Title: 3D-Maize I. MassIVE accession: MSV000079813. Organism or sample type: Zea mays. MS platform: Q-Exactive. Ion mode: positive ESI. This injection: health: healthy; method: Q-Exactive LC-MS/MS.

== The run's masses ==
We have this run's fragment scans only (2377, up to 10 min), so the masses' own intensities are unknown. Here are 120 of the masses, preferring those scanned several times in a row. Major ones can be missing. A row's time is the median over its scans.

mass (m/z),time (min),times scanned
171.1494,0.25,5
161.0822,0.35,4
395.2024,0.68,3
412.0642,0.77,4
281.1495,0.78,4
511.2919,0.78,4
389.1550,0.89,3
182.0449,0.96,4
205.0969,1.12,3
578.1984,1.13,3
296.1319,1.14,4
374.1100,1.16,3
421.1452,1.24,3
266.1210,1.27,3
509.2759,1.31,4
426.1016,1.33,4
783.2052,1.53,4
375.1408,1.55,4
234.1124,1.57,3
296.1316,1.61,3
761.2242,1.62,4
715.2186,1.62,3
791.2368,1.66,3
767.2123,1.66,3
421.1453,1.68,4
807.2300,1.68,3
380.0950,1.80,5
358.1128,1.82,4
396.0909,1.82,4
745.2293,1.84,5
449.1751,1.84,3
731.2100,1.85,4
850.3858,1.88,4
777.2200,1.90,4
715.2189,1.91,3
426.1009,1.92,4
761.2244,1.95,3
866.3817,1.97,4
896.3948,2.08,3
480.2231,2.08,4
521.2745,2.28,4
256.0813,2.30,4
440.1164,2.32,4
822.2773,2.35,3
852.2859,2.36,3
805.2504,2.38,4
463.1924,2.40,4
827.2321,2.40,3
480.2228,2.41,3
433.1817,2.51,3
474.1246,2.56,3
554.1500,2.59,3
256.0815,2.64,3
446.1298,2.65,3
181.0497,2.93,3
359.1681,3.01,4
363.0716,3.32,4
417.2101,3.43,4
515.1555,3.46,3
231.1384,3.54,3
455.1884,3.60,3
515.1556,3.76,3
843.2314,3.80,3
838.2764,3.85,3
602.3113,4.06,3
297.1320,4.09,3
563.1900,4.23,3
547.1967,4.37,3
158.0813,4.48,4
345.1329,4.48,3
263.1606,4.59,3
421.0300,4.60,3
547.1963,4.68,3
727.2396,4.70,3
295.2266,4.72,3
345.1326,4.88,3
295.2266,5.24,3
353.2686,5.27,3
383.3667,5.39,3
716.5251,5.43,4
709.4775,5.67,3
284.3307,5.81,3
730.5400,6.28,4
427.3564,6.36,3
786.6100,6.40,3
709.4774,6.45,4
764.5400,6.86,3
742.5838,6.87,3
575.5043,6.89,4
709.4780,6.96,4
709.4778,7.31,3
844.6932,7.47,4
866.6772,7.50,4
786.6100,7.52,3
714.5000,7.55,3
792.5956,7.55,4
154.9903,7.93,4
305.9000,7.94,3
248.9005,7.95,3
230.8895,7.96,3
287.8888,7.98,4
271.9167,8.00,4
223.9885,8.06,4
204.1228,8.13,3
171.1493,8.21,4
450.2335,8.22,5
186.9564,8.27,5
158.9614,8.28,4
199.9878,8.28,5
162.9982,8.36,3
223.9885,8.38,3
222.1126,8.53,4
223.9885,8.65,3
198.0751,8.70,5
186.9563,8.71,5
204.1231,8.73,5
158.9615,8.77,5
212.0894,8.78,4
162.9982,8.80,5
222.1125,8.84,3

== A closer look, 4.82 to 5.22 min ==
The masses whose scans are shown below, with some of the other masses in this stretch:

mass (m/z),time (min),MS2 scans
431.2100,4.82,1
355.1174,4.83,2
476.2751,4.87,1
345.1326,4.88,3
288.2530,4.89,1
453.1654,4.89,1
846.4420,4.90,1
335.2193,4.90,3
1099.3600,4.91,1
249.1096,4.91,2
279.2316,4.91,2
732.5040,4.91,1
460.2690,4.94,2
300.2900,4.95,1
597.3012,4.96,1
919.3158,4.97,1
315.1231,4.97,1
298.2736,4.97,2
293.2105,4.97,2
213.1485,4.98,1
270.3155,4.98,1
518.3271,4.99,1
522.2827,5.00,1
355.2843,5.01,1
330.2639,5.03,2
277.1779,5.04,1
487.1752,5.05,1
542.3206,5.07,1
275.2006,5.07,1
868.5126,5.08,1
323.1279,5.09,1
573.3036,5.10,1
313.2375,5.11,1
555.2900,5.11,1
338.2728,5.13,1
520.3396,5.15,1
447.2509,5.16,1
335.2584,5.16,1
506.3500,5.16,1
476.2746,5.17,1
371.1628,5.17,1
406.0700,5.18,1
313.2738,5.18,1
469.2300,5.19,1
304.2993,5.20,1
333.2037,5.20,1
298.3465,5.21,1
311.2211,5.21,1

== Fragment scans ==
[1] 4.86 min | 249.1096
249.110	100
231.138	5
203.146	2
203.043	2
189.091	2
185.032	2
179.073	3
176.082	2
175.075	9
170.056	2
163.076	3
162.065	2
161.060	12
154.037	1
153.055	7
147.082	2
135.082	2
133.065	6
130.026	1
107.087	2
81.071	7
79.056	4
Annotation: Ion formula C12H18NaO4+; adduct and structure open.
Fragment ions:
- 81.071: C6H9+
- 133.065: C9H9O+
- 147.082: C10H11O+
- 153.055: C8H9O3+
- 161.060: C10H9O2+
- 163.076: C10H11O2+
- 175.075: C11H11O2+
- 189.091: C12H13O2+
- 249.110: C12H18NaO4+ (precursor)

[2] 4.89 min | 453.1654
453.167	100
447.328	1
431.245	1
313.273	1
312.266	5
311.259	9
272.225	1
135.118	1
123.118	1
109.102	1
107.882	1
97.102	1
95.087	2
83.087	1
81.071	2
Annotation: Best ion formula, uncertain: C24H30KO6+. A better scan would help confirm this.

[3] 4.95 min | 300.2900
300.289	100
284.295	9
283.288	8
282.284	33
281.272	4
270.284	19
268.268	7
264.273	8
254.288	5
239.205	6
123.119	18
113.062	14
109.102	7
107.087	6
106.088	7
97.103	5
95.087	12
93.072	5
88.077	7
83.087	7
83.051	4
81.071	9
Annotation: Ion formula C18H38NO2+; adduct and structure open.

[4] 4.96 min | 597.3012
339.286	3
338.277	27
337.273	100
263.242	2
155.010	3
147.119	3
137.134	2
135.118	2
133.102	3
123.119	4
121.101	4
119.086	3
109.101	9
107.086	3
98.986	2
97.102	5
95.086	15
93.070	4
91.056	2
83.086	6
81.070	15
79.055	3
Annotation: A weak lead: LPI 18:2, C27H49O12P, [M+H]+.
Fragment ions:
- 81.070: C6H9+
- 83.086: C6H11+
- 93.070: C7H9+
- 95.086: C7H11+
- 97.102: C7H13+
- 109.101: C8H13+
- 337.273: C21H37O3+

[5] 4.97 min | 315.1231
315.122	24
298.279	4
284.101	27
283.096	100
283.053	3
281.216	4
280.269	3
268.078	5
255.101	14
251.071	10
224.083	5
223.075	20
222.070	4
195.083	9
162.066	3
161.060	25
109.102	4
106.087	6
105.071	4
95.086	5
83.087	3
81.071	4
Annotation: Best ion formula, uncertain: C18H19O5+. The call may need more than this one scan.
Fragment ions:
- 95.086: C7H11+
- 161.060: C10H9O2+
- 223.075: C15H11O2+
- 251.071: C16H11O3+
- 255.101: C16H15O3+
- 283.096: C17H15O4+
- 315.122: C18H19O5+ (precursor)
Possible structures for C18H18O5 [M+H]+ (probability):
- Diethylene glycol dibenzoate, O=C(OCCOCCOC(=O)c1ccccc1)c1ccccc1 (46%)
- not listed (54%)

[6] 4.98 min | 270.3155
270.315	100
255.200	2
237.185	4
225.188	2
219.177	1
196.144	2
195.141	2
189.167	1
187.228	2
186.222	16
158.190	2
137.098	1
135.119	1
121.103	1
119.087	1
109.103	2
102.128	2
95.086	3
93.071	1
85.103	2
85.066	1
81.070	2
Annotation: Ion formula C18H40N+; adduct and structure open.

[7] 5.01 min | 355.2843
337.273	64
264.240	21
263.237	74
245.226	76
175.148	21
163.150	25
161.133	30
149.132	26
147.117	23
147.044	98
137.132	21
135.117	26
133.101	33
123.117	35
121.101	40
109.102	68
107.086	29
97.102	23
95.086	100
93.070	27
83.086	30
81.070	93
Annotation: Likely formula C21H38O4 ([M+H]+, ion C21H39O4+). Class: Fatty Acyls.
Fragment ions:
- 81.070: C6H9+
- 83.086: C6H11+
- 93.070: C7H9+
- 95.086: C7H11+
- 97.102: C7H13+
- 107.086: C8H11+
- 109.102: C8H13+
- 121.101: C9H13+
- 123.117: C9H15+
- 133.101: C10H13+
- 135.117: C10H15+
- 137.132: C10H17+
- 147.117: C11H15+
- 149.132: C11H17+
- 161.133: C12H17+
- 175.148: C13H19+
- 245.226: C18H29+
- 263.237: C18H31O+
- 337.273: C21H37O3+

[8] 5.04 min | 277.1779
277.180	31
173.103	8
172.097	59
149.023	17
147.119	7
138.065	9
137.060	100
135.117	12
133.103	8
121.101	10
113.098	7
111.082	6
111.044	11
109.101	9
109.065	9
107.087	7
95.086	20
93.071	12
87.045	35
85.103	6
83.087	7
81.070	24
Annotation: Best ion formula, uncertain: C17H25O3+.
Fragment ions:
- 81.070: C6H9+
- 87.045: C4H7O2+
- 95.086: C7H11+
- 109.065: C7H9O+
- 109.101: C8H13+
- 111.044: C6H7O2+
- 121.101: C9H13+
- 135.117: C10H15+
- 137.060: C8H9O2+
- 149.023: C8H5O3+
- 277.180: C17H25O3+ (precursor)

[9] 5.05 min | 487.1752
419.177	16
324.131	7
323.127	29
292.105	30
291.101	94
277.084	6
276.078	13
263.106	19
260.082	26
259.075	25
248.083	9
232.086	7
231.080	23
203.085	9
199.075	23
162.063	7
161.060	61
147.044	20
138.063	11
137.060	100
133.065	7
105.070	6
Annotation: Likely formula C29H26O7 ([M+H]+, ion C29H27O7+).
Fragment ions:
- 105.070: C8H9+
- 133.065: C9H9O+
- 137.060: C8H9O2+
- 147.044: C9H7O2+
- 161.060: C10H9O2+
- 199.075: C13H11O2+
- 203.085: C16H11+
- 231.080: C17H11O+
- 259.075: C18H11O2+
- 263.106: C18H15O2+
- 276.078: C18H12O3+•
- 291.101: C19H15O3+
- 323.127: C20H19O4+

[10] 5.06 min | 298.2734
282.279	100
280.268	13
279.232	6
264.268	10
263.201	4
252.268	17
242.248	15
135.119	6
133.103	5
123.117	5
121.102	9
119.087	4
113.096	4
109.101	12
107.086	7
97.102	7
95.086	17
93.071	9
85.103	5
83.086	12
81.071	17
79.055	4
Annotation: Ion formula C18H36NO2+; adduct and structure open.

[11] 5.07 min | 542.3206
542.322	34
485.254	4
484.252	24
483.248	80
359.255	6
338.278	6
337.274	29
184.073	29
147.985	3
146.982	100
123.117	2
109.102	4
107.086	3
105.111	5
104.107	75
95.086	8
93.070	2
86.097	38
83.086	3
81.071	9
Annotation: Ion formula C26H50NNaO7P+; adduct and structure open.
Fragment ions:
- 81.071: C6H9+
- 86.097: C5H12N+
- 95.086: C7H11+
- 104.107: C5H14NO+
- 109.102: C8H13+
- 146.982: C2H5NaO4P+
- 359.255: C21H36NaO3+
- 483.248: C23H41NaO7P+
- 542.322: C26H50NNaO7P+ (precursor)

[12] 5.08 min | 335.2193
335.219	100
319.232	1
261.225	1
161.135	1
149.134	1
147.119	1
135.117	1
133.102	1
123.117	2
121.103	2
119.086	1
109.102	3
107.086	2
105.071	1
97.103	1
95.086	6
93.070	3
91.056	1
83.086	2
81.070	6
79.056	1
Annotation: Likely formula C18H32O4 ([M+Na]+, ion C18H32NaO4+).
Fragment ions:
- 81.070: C6H9+
- 83.086: C6H11+
- 93.070: C7H9+
- 95.086: C7H11+
- 107.086: C8H11+
- 109.102: C8H13+
- 119.086: C9H11+
- 123.117: C9H15+
- 133.102: C10H13+
- 135.117: C10H15+
- 335.219: C18H32NaO4+ (precursor)

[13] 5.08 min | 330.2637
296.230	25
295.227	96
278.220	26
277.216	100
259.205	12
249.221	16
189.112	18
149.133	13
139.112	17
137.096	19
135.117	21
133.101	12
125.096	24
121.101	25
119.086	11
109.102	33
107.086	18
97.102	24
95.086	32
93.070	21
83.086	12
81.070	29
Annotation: Likely formula C18H32O4 ([M+NH4]+, ion C18H36NO4+). A better scan would help confirm this.
Fragment ions:
- 81.070: C6H9+
- 83.086: C6H11+
- 93.070: C7H9+
- 95.086: C7H11+
- 97.102: C7H13+
- 107.086: C8H11+
- 109.102: C8H13+
- 119.086: C9H11+
- 121.101: C9H13+
- 125.096: C8H13O+
- 133.101: C10H13+
- 135.117: C10H15+
- 137.096: C9H13O+
- 139.112: C9H15O+
- 149.133: C11H17+
- 189.112: C9H17O4+
- 249.221: C17H29O+
- 259.205: C18H27O+
- 277.216: C18H29O2+
- 295.227: C18H31O3+

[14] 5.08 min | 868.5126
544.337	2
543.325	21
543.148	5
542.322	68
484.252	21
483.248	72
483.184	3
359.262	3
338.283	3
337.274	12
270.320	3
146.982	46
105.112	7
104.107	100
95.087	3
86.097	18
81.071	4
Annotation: Low-mass fragments fit 104.107 C5H14NO+, 86.097 C5H12N+. Often a marker: 104.107 (choline), 86.097 (leucine or isoleucine immonium); isomers are possible.

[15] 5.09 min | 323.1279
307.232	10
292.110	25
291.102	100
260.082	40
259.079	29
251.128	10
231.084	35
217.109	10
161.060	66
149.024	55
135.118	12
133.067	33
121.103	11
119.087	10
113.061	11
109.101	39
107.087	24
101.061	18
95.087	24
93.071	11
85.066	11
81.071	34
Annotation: Ion formula C20H19O4+; adduct and structure open. A better scan would help confirm this.
Fragment ions:
- 85.066: C5H9O+
- 93.071: C7H9+
- 101.061: C5H9O2+
- 109.101: C8H13+
- 119.087: C9H11+
- 149.024: C8H5O3+
- 161.060: C10H9O2+
- 291.102: C19H15O3+
- 292.110: C19H16O3+•

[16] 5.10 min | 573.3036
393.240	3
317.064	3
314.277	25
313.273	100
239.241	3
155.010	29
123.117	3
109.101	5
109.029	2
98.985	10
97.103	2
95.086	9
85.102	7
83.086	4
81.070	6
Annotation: Likely the lipid LPI 16:0 (C25H49O12P, [M+H]+).
Fragment ions:
- 81.070: C6H9+
- 83.086: C6H11+
- 85.102: C6H13+
- 95.086: C7H11+
- 98.985: H4O4P+
- 109.101: C8H13+
- 155.010: C3H8O5P+
- 313.273: C19H37O3+

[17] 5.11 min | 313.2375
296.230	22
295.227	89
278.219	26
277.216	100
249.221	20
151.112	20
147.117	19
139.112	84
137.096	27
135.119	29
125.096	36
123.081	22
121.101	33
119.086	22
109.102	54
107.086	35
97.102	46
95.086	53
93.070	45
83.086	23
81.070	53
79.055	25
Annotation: Appears at about the same time as scan 13, and the two masses fit one molecule, C18H32O4, as [M+NH4]+ there and [M+H]+ here. That would make the ion C18H33O4+.
Fragment ions:
- 79.055: C6H7+
- 81.070: C6H9+
- 83.086: C6H11+
- 93.070: C7H9+
- 95.086: C7H11+
- 97.102: C7H13+
- 107.086: C8H11+
- 109.102: C8H13+
- 119.086: C9H11+
- 121.101: C9H13+
- 123.081: C8H11O+
- 125.096: C8H13O+
- 137.096: C9H13O+
- 139.112: C9H15O+
- 147.117: C11H15+
- 151.112: C10H15O+
- 277.216: C18H29O2+
- 295.227: C18H31O3+

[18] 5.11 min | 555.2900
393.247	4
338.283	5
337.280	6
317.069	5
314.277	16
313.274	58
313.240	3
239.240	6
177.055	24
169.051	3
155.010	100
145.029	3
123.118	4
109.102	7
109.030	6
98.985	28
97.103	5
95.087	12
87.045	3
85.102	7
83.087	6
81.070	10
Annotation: Likely the lipid LPI 16:0 (C25H49O12P, [M+H-H2O]+).
Fragment ions:
- 81.070: C6H9+
- 85.102: C6H13+
- 98.985: H4O4P+
- 109.102: C8H13+
- 155.010: C3H8O5P+
- 177.055: C10H9O3+
- 313.274: C19H37O3+

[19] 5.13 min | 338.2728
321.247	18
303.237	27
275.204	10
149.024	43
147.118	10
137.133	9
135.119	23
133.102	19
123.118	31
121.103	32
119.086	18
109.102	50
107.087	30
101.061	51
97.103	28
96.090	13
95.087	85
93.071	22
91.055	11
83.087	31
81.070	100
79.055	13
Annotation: Neutral losses: NH3 to 321.247, H2O + NH3 to 303.237. Low-mass fragments fit 137.133 C10H17+, 133.102 C10H13+, 119.086 C9H11+, 109.102 C8H13+, 81.070 C6H9+.

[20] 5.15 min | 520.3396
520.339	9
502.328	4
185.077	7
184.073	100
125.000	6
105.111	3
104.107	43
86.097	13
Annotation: Fragments are those of a lysophosphatidylcholine. Mass fits LPC 18:2, C26H50NO7P, as [M+H]+.
Fragment ions:
- 86.097: C5H12N+
- 104.107: C5H14NO+
- 125.000: C2H6O4P+
- 184.073: C5H15NO4P+
- 502.328: C26H49NO6P+
- 520.339: C26H51NO7P+ (precursor)

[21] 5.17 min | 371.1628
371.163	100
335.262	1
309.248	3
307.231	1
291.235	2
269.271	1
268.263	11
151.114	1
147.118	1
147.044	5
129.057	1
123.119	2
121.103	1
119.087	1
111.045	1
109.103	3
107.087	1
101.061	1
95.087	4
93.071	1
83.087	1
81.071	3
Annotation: Low-mass fragments fit 119.087 C9H11+, 83.087 C6H11+.

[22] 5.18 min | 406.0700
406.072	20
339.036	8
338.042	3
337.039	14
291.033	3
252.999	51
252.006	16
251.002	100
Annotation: Likely Difenoconazole, CC1COC(Cn2cncn2)(c2ccc(Oc3ccc(Cl)cc3)cc2Cl)O1 (C19H17Cl2N3O3, [M+H]+). Class: Benzene and substituted derivatives.
Fragment ions:
- 251.002: C13H9Cl2O+
- 406.072: C19H18Cl2N3O3+ (precursor)
Possible structures for C19H17Cl2N3O3 [M+H]+ (probability):
- Difenoconazole, CC1COC(Cn2cncn2)(c2ccc(Oc3ccc(Cl)cc3)cc2Cl)O1 (90%)
- not listed (10%)

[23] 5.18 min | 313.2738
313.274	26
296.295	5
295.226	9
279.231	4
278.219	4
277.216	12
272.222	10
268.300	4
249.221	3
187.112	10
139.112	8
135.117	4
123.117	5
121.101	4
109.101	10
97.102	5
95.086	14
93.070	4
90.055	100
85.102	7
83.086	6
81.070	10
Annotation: Best ion formula, uncertain: C19H37O3+. Much of the strong signal is not assigned to this ion.

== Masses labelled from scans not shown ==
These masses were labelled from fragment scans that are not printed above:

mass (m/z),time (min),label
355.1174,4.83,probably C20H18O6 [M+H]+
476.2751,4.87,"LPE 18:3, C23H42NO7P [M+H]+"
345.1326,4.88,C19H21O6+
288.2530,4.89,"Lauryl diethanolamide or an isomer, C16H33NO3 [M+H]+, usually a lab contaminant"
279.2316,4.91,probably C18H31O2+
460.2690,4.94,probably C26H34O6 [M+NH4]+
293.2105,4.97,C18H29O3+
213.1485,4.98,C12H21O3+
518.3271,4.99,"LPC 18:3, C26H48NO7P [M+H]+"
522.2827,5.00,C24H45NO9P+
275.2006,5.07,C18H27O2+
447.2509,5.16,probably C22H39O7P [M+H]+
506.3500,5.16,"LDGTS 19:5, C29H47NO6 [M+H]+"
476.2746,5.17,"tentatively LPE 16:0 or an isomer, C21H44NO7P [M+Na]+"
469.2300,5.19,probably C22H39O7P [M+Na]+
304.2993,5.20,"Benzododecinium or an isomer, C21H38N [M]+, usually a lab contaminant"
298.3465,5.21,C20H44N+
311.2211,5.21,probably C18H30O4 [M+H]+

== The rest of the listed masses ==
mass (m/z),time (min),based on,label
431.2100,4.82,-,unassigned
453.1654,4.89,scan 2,tentatively C24H30KO6+
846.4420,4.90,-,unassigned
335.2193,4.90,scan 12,probably C18H32O4 [M+Na]+
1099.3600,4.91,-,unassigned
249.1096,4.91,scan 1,C12H18NaO4+
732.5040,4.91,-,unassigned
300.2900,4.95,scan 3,probably C18H38NO2+
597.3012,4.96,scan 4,"tentatively LPI 18:2, C27H49O12P [M+H]+"
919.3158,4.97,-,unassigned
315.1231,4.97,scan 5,tentatively C18H19O5+
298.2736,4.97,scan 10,probably C18H36NO2+
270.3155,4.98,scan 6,probably C18H40N+
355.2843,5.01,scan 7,probably C21H38O4 [M+H]+
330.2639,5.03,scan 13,probably C18H32O4 [M+NH4]+
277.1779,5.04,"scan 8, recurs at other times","tentatively C17H25O3+ (perhaps background, or a peak's tail)"
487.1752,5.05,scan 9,probably C29H26O7 [M+H]+
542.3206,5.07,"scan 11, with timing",probably [M+Na]+ of the molecule that gives 520.3396 (LPC 18:2)
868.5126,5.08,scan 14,unassigned
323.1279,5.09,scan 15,probably C20H19O4+
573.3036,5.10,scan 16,"likely LPI 16:0, C25H49O12P [M+H]+"
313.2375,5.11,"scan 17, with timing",probably [M+H]+ of the molecule that gives 330.2639 (C18H32O4)
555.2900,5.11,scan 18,"likely LPI 16:0, C25H49O12P [M+H-H2O]+"
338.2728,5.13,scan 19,unassigned
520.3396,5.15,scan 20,"LPC 18:2, C26H50NO7P [M+H]+"
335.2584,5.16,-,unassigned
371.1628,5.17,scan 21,unassigned
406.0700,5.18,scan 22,"likely Difenoconazole, C19H17Cl2N3O3 [M+H]+"
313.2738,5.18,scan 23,tentatively C19H37O3+ (the spectrum may be mixed)
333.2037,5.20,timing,probably [M+Na]+ of the molecule that gives 311.2211 (C18H30O4)

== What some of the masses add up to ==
- At 5.03 min, 2 masses probably come from one molecule, C18H32O4: 330.2639 [M+NH4]+ and 313.2375 [M+H]+.
- At 5.15 min, 2 masses probably come from one molecule, LPC 18:2 (C26H50NO7P): 520.3396 [M+H]+ and 542.3206 [M+Na]+.
- At 5.21 min, 2 masses probably come from one molecule, C18H30O4: 311.2211 [M+H]+ and 333.2037 [M+Na]+.